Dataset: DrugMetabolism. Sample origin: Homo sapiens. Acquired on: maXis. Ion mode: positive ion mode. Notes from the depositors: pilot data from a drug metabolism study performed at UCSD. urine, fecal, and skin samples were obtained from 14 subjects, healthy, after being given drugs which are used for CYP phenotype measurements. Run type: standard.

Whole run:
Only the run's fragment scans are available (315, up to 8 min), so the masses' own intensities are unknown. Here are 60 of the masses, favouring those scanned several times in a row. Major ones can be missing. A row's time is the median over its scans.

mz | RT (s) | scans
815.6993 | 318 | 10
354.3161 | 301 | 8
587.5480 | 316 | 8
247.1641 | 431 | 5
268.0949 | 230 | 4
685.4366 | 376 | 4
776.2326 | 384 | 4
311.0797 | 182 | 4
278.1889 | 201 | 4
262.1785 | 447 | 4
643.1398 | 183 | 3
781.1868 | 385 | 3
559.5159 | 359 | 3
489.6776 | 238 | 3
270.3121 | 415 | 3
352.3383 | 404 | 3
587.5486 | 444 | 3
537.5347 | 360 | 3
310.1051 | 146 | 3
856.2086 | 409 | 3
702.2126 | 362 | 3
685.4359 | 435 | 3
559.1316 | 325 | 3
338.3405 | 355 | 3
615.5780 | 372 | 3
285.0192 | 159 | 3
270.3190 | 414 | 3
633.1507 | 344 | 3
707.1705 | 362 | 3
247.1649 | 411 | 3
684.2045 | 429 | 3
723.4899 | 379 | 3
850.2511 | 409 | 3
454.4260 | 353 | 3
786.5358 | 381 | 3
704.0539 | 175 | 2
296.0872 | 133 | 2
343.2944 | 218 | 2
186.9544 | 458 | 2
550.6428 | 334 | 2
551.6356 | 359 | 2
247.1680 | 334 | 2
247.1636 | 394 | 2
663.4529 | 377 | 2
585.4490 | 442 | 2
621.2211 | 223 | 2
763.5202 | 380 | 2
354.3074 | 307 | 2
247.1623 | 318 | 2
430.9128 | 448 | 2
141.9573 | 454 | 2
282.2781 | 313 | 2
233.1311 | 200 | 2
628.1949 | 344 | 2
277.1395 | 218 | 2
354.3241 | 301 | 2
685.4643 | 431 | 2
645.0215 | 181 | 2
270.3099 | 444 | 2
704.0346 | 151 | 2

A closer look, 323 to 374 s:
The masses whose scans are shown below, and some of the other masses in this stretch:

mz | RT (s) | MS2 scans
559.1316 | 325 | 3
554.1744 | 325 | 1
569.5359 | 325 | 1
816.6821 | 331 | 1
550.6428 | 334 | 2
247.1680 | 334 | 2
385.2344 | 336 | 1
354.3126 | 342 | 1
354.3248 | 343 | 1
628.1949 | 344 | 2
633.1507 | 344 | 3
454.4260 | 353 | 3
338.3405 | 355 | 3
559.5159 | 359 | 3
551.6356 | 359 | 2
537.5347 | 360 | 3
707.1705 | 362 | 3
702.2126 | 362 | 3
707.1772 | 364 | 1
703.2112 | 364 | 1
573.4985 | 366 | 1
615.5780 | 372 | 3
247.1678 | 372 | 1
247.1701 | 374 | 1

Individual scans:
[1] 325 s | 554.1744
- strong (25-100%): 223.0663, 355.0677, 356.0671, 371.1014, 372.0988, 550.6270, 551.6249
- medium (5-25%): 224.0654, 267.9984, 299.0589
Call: Reads as siloxane background ion. A better scan would help confirm this.

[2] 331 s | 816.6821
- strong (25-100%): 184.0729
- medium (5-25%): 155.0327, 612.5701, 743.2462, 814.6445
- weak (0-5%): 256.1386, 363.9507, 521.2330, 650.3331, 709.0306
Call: Level 3: PC O-39:1 | C47H94NO7P | [M+H]+. Only the total of carbons and double bonds is known.
Peak assignments:
- 155.0327 C7H7O4+
- 184.0729 C5H15NO4P+

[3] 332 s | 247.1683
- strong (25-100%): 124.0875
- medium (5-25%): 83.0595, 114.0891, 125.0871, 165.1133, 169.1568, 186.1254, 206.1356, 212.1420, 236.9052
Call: Tentative composition C12H19N6+.
Peak assignments:
- 83.0595 C4H7N2+
- 124.0875 C6H10N3+
- 165.1133 C8H13N4+ (C4H6N2 lost)

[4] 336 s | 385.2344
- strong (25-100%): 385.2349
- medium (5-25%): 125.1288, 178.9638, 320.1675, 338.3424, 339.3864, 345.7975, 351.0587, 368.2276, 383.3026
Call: Tentative composition C22H34NaO4+. Another ion of the same compound would help confirm this.

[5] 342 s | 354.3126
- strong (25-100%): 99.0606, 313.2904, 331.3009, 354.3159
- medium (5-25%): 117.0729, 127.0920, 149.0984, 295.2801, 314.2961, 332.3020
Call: No confident match or formula.

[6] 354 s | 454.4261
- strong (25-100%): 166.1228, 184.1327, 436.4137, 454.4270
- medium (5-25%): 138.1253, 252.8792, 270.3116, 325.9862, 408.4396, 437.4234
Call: Tentative composition C28H56NO3+.
Peak assignments:
- 166.1228 C10H16NO+
- 184.1327 C10H18NO2+
- 270.3116 C18H40N+
- 436.4137 C28H54NO2+ (H2O lost)
- 454.4270 precursor

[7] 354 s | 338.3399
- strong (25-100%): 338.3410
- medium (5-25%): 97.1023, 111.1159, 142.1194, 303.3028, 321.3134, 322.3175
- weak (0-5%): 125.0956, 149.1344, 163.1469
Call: Probably FA 22:1 amide, C22H43NO, as [M+H]+.
Peak assignments:
- 97.1023 C7H13+
- 111.1159 C8H15+
- 125.0956 C8H13O+
- 163.1469 C12H19+
- 303.3028 C22H39+ (H2O + NH3 lost)
- 321.3134 C22H41O+ (NH3 lost)
- 338.3410 precursor

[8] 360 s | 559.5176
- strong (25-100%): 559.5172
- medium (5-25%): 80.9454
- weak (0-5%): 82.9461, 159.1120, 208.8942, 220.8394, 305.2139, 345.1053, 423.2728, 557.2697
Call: Tentative composition C34H68N2NaO2+. Another ion of the same compound would help confirm this.

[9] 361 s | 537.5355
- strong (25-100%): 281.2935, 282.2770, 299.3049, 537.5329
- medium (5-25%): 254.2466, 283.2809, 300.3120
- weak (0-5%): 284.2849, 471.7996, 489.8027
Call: [M+H]+ of C34H68N2O2; a weak lead is N-[2-(hexadecanoylamino)ethyl]hexadecanamide, CCCCCCCCCCCCCCCC(=O)NCCNC(=O)CCCCCCCCCCCCCCC or something close to it. Class: Fatty Acyls.
Peak assignments:
- 254.2466 C16H32NO+
- 281.2935 C18H37N2+
- 282.2770 C18H36NO+
- 299.3049 C18H39N2O+
- 537.5329 precursor

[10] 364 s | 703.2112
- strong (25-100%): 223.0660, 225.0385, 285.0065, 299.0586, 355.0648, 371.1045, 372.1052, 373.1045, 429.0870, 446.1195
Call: Reads as siloxane background ion. A better scan would help confirm this.

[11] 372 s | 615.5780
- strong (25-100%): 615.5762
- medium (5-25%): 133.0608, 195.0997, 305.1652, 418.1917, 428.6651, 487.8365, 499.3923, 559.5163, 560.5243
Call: Composition C38H76N2NaO2+; not identified further. Another ion of the same compound would help confirm this.

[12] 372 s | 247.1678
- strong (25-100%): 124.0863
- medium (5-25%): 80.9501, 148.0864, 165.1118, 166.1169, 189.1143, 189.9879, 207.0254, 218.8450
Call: Composition C12H19N6+; not identified further.
Peak assignments:
- 124.0863 C6H10N3+
- 148.0864 C8H10N3+ (C4H9N3 lost)
- 165.1118 C8H13N4+ (C4H6N2 lost)
- 189.1143 C10H13N4+ (C2H6N2 lost)

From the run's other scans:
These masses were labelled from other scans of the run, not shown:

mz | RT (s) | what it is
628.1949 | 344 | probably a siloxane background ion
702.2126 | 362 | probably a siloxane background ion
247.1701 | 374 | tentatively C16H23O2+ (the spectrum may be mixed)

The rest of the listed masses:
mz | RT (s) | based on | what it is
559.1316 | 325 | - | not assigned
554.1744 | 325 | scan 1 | probably a siloxane background ion
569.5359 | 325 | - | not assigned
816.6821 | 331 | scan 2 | PC O-39:1, C47H94NO7P [M+H]+
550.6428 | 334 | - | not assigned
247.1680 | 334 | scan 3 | tentatively C12H19N6+
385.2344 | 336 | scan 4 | tentatively C22H34NaO4+
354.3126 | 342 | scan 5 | not assigned
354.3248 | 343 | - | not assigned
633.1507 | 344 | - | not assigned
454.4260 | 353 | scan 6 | tentatively C28H56NO3+
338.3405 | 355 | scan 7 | likely FA 22:1 amide, C22H43NO [M+H]+, usually a lab contaminant
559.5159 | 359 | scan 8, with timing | probably [M+Na]+ of the molecule that gives 537.5347 (tentatively N-[2-(hexadecanoylamino)ethyl]hexadecanamide or an isomer), usually a lab contaminant
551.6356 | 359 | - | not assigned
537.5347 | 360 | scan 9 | tentatively N-[2-(hexadecanoylamino)ethyl]hexadecanamide or an isomer, C34H68N2O2 [M+H]+, usually a lab contaminant
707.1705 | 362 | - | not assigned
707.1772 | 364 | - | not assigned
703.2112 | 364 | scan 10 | probably a siloxane background ion
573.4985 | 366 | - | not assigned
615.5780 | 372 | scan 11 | probably C38H76N2NaO2+
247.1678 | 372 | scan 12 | C12H19N6+

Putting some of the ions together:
- At 360 s, 2 masses probably come from one molecule, tentatively N-[2-(hexadecanoylamino)ethyl]hexadecanamide or an isomer (C34H68N2O2), usually a lab contaminant: 537.5347 [M+H]+ and 559.5159 [M+Na]+.